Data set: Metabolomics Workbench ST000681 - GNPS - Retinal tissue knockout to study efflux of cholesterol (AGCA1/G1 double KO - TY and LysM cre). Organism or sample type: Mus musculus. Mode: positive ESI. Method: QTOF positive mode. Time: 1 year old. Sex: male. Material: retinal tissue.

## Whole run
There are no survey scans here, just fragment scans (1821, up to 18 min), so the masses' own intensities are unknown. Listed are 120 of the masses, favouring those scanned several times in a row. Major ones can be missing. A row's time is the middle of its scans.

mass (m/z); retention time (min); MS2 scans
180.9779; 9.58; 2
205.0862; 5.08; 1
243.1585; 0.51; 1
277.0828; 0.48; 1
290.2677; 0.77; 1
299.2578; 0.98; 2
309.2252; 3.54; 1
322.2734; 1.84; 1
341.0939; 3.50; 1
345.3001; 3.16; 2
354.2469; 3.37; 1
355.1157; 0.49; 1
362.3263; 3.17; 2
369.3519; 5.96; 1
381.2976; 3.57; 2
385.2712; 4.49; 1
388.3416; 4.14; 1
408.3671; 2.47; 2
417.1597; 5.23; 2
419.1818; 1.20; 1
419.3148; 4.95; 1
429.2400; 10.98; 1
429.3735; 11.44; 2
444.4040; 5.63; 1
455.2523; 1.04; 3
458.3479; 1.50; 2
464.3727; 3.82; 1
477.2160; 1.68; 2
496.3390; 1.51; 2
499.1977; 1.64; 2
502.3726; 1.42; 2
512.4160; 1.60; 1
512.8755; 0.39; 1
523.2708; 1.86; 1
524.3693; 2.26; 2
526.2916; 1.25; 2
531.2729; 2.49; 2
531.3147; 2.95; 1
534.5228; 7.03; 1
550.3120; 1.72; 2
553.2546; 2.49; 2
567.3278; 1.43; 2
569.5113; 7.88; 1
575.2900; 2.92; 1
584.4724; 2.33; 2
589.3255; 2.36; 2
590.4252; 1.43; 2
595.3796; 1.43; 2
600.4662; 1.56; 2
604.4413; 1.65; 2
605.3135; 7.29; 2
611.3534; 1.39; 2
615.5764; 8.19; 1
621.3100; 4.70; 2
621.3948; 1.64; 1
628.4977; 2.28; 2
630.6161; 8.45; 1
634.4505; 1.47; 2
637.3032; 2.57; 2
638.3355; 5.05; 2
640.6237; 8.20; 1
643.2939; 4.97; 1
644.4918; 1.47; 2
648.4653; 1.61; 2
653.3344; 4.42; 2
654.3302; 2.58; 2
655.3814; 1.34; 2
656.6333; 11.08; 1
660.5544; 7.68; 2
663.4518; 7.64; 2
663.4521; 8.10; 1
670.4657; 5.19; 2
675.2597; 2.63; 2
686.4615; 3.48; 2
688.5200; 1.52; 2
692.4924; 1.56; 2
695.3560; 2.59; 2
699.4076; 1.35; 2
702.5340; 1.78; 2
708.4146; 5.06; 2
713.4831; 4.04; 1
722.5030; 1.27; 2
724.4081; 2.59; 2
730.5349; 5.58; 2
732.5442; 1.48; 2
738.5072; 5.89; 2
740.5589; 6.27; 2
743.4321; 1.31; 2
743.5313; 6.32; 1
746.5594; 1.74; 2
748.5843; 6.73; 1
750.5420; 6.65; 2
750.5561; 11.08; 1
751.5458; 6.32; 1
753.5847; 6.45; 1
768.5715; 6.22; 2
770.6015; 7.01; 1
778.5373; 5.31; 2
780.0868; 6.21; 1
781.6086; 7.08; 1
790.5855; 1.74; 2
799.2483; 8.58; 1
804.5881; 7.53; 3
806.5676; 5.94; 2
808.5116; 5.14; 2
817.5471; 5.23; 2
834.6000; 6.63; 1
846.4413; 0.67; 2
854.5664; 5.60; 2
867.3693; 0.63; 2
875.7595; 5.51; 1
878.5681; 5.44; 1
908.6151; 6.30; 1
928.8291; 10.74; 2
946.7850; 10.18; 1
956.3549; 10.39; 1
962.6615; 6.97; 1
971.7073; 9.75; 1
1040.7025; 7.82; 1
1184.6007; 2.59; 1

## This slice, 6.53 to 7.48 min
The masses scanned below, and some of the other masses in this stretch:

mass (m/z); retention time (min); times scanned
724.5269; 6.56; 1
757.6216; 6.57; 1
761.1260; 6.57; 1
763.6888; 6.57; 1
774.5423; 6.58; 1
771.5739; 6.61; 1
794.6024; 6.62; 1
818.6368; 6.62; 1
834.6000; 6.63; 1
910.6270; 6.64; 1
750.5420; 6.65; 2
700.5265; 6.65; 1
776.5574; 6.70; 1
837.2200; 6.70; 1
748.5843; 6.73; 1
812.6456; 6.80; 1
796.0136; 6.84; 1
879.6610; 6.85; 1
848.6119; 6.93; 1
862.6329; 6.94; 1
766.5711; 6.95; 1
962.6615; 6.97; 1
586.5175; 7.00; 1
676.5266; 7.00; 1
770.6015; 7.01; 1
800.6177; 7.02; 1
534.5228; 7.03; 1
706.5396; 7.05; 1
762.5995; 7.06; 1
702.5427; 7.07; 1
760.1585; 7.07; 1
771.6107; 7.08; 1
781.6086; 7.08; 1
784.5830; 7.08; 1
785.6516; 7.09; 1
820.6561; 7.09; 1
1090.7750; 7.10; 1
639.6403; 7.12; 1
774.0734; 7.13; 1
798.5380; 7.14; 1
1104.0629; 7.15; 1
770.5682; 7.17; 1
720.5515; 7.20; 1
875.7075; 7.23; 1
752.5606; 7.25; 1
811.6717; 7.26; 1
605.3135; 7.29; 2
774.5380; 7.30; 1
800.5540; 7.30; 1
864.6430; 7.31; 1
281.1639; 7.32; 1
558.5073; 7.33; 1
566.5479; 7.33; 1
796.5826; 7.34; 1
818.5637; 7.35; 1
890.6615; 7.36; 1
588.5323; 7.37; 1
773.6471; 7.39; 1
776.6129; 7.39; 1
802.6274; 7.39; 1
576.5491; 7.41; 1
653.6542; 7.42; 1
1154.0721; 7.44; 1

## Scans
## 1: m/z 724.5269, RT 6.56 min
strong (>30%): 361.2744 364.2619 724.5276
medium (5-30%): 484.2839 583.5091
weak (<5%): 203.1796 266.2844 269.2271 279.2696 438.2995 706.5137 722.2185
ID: Tentatively the lipid PE O-36:5 (C41H74NO7P, [M+H]+).
Peak formulas, by exact mass:
203.1796 C15H23+
266.2844 C18H36N+
269.2271 C20H29+
279.2696 C19H35O+
361.2744 C23H37O3+
364.2619 C18H39NO4P+
484.2839 C25H43NO6P+
583.5091 C39H67O3+
724.5276 precursor

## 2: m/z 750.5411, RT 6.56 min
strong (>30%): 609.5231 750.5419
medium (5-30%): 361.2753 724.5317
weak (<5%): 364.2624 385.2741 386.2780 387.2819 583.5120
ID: The ion is C43H77NO7P+.

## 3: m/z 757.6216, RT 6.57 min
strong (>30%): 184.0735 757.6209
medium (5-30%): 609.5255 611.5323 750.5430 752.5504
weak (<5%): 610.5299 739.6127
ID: Fragments are those of a sphingomyelin. Mass fits SM 38:2;O2, C43H85N2O6P, as [M+H]+.
Peak formulas, by exact mass:
184.0735 C5H15NO4P+
757.6209 precursor

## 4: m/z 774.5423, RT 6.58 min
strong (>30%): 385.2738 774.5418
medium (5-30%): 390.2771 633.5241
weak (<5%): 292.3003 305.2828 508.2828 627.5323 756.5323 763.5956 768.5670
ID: The ion is C45H77NO7P+. Class: Glycerophospholipids.
Peak formulas, by exact mass:
390.2771 C20H41NO4P+
508.2828 C27H43NO6P+
756.5323 C45H75NO6P+ (loss of H2O)
774.5418 precursor

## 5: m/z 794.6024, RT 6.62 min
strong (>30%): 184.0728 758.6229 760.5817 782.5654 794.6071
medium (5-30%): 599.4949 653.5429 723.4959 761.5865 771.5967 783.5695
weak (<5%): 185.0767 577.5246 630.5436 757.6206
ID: ether phosphatidylcholine; PC O-38:5; C46H84NO7P; [M+H]+. Sum composition; the individual chains are not resolved.
Peak formulas, by exact mass:
184.0728 C5H15NO4P+
760.5817 C46H81O6P+•
794.6071 precursor

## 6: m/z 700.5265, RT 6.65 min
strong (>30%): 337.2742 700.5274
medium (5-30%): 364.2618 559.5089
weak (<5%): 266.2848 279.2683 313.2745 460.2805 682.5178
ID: Tentatively the lipid PE O-34:3 (C39H74NO7P, [M+H]+).
Peak formulas, by exact mass:
279.2683 C19H35O+
337.2742 C21H37O3+
364.2618 C18H39NO4P+
559.5089 C37H67O3+
700.5274 precursor

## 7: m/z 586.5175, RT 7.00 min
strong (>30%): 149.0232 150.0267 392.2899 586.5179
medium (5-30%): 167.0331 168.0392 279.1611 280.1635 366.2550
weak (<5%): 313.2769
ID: Best ion formula, uncertain: C36H69NNaO3+. This ion alone may not settle the call.

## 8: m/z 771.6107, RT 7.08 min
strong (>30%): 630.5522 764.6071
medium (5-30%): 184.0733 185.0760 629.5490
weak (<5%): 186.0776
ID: Tentatively the lipid PC O-36:3 (C44H84NO7P, [M+H]+). The selected precursor is its M+1 isotope peak.

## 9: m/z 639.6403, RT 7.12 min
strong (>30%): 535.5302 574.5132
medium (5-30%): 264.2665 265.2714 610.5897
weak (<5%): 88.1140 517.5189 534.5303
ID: Likely inorganic or metal-containing ion.

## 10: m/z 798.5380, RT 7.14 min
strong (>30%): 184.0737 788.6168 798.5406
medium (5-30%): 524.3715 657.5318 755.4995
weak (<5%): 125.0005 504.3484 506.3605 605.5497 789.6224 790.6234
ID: Best ion formula, uncertain: C45H78NNaO7P+. A better scan would help confirm this.

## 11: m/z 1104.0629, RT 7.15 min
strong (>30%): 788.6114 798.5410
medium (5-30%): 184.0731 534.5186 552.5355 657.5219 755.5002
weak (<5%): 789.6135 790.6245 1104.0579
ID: Best ion formula, uncertain: C70H139N2O6+. Some main peaks are unassigned, so the spectrum may be mixed.

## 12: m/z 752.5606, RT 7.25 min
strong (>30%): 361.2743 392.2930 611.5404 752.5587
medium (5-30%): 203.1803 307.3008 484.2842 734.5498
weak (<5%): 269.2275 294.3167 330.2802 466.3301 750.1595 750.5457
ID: Lipid PE O-38:5 (C43H78NO7P, [M+H]+); chains and positions are not fixed.
Peak formulas, by exact mass:
203.1803 C15H23+
269.2275 C20H29+
294.3167 C20H40N+
307.3008 C21H39O+
361.2743 C23H37O3+
392.2930 C20H43NO4P+
466.3301 C23H49NO6P+
484.2842 C25H43NO6P+
611.5404 C41H71O3+
734.5498 C43H77NO6P+ (loss of H2O)
752.5587 precursor

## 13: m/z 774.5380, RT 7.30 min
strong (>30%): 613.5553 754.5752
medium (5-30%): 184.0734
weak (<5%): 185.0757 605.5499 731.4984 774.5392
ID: Comes out with scan 12, and together they fit one molecule, C43H78NO7P, as [M+H]+ there and [M+Na]+ here. Likely the lipid PE O-38:5 (C43H78NO7P, [M+Na]+). This ion alone may not settle the call.

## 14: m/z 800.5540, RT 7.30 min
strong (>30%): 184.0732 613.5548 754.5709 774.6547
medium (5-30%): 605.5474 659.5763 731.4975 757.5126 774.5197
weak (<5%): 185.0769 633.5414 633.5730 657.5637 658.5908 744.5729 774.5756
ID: Best ion formula, uncertain: C45H80NNaO7P+. This ion alone may not settle the call.

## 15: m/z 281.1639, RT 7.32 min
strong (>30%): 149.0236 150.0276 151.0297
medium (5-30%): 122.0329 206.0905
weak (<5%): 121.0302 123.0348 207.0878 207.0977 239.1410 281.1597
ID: Best ion formula, uncertain: C16H23O4+. The selected precursor is its M+2 isotope peak.

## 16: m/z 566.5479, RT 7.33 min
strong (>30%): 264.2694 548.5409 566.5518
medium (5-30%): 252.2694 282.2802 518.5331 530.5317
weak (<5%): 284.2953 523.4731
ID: The fragments point to ceramide: Cer 18:1;O2/18:0, C36H71NO3, [M+H]+. Double-bond positions are not determined.
Peak formulas, by exact mass:
252.2694 C17H34N+
264.2694 C18H34N+
282.2802 C18H36NO+
518.5331 C35H68NO+ (loss of CH4O2)
530.5317 C36H68NO+ (loss of 2 H2O)
548.5409 C36H70NO2+ (loss of H2O)
566.5518 precursor

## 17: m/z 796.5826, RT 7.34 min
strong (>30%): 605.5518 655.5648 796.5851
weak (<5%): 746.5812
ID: PE 40:4, C45H82NO8P, [M+H]+; phosphatidylethanolamine by its class-specific fragments. Only the total of carbons and double bonds is known.
Peak formulas, by exact mass:
605.5518 C39H73O4+
655.5648 C43H75O4+
796.5851 precursor

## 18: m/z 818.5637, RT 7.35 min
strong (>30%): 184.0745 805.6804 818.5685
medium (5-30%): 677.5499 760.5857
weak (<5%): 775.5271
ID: Elutes with scan 17, and the two masses fit one molecule, C45H82NO8P, as [M+H]+ there and [M+Na]+ here. That would make the ion C45H82NNaO8P+.

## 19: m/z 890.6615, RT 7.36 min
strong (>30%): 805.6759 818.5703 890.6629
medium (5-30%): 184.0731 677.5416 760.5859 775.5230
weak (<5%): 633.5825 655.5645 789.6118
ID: Best ion formula, uncertain: C52H93NO8P+.
Peak formulas, by exact mass:
184.0731 C5H15NO4P+
805.6759 C49H92NO5P+•
818.5703 C47H81NO8P+ (loss of C5H12)
890.6629 precursor

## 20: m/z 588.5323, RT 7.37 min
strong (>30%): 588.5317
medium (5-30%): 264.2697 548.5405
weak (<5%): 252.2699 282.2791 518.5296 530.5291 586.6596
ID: Elutes with scan 16, and together they fit one molecule, C36H71NO3, as [M+H]+ there and [M+Na]+ here. That would make the ion C36H71NNaO3+.
Peak formulas, by exact mass:
252.2699 C17H34N+
264.2697 C18H34N+
282.2791 C18H36NO+
588.5317 precursor

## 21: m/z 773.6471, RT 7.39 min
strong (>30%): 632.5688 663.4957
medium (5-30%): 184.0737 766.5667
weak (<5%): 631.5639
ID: Best ion formula, uncertain: C44H90N2O6P+. This ion alone may not settle the call.

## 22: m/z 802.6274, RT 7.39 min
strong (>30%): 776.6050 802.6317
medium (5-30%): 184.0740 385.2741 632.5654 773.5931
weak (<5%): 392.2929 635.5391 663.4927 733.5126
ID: Best ion formula, uncertain: C45H89NO8P+.

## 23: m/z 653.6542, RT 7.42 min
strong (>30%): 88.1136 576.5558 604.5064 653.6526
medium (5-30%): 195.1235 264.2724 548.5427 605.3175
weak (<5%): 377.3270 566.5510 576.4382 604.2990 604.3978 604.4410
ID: Likely inorganic or metal-containing ion. A better scan would help confirm this.

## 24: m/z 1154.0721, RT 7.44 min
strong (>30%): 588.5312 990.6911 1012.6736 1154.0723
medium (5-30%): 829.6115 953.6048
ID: Best ion formula, uncertain: C72H142N2NaO6+. This ion alone may not settle the call. Some main peaks are unassigned, so the spectrum may be mixed.

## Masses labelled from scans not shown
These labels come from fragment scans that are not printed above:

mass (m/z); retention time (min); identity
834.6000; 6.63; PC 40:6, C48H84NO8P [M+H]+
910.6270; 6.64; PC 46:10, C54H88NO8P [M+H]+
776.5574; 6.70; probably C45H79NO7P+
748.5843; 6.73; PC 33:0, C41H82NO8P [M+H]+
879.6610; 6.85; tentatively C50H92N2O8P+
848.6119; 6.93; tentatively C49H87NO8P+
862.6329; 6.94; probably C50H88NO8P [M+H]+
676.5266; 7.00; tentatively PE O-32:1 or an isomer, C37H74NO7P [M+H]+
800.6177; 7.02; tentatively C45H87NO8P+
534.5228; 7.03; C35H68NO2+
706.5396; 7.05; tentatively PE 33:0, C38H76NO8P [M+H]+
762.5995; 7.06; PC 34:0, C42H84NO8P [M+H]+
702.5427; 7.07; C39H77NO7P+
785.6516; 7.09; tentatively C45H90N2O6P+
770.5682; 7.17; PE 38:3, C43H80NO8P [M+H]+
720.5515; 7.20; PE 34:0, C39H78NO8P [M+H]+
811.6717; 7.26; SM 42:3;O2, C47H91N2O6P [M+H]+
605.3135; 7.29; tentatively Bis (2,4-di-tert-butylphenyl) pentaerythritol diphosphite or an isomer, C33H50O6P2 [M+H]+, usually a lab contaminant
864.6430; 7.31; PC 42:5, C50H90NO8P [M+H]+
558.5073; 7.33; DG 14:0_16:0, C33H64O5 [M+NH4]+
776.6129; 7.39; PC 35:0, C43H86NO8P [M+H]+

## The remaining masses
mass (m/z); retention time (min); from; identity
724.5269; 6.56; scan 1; tentatively PE O-36:5, C41H74NO7P [M+H]+
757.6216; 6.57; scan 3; SM 38:2;O2, C43H85N2O6P [M+H]+
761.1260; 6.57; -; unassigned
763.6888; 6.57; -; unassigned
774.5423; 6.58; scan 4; C45H77NO7P+
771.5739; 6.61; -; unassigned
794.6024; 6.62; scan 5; PC O-38:5, C46H84NO7P [M+H]+
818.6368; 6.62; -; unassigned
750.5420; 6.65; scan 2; probably C43H77NO7P+
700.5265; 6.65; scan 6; tentatively PE O-34:3, C39H74NO7P [M+H]+
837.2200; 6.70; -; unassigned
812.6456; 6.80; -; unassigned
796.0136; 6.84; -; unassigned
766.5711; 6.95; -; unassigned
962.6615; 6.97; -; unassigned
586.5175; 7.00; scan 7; tentatively C36H69NNaO3+
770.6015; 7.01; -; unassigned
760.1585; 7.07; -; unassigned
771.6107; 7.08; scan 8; perhaps an isotope peak of C44H85NO7P+
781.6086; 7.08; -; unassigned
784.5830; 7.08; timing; probably [M+Na]+ of the molecule that gives 762.5995 (PC 34:0)
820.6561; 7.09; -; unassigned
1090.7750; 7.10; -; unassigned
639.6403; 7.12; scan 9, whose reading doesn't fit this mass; unassigned
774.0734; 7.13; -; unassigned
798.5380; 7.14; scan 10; tentatively C45H78NNaO7P+
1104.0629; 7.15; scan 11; tentatively C70H139N2O6+ (the spectrum may be mixed)
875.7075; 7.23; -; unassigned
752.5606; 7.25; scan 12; PE O-38:5, C43H78NO7P [M+H]+
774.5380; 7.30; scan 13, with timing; probably [M+Na]+ of the molecule that gives 752.5606 (PE O-38:5)
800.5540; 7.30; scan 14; tentatively C45H80NNaO7P+
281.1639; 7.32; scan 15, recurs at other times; perhaps an isotope peak of C16H23O4+ (perhaps background, or a peak's tail)
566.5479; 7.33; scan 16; Cer 18:1;O2/18:0, C36H71NO3 [M+H]+
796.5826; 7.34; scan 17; PE 40:4, C45H82NO8P [M+H]+
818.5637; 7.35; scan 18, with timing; probably [M+Na]+ of the molecule that gives 796.5826 (PE 40:4)
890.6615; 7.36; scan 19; tentatively C52H93NO8P+
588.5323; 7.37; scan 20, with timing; probably [M+Na]+ of the molecule that gives 566.5479 (Cer 18:1;O2/18:0)
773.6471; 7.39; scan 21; tentatively C44H90N2O6P+
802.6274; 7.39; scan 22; tentatively C45H89NO8P+
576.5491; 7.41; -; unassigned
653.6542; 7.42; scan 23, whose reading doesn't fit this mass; unassigned
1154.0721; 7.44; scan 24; tentatively C72H142N2NaO6+ (the spectrum may be mixed)

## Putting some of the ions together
- At 7.06 min, 2 masses probably come from one molecule, PC 34:0 (C42H84NO8P): 762.5995 [M+H]+ and 784.5830 [M+Na]+.
- At 7.25 min, 2 masses probably come from one molecule, PE O-38:5 (C43H78NO7P): 752.5606 [M+H]+ and 774.5380 [M+Na]+.
- At 7.33 min, 2 masses probably come from one molecule, Cer 18:1;O2/18:0 (C36H71NO3): 566.5479 [M+H]+ and 588.5323 [M+Na]+.
- At 7.34 min, 2 masses probably come from one molecule, PE 40:4 (C45H82NO8P): 796.5826 [M+H]+ and 818.5637 [M+Na]+.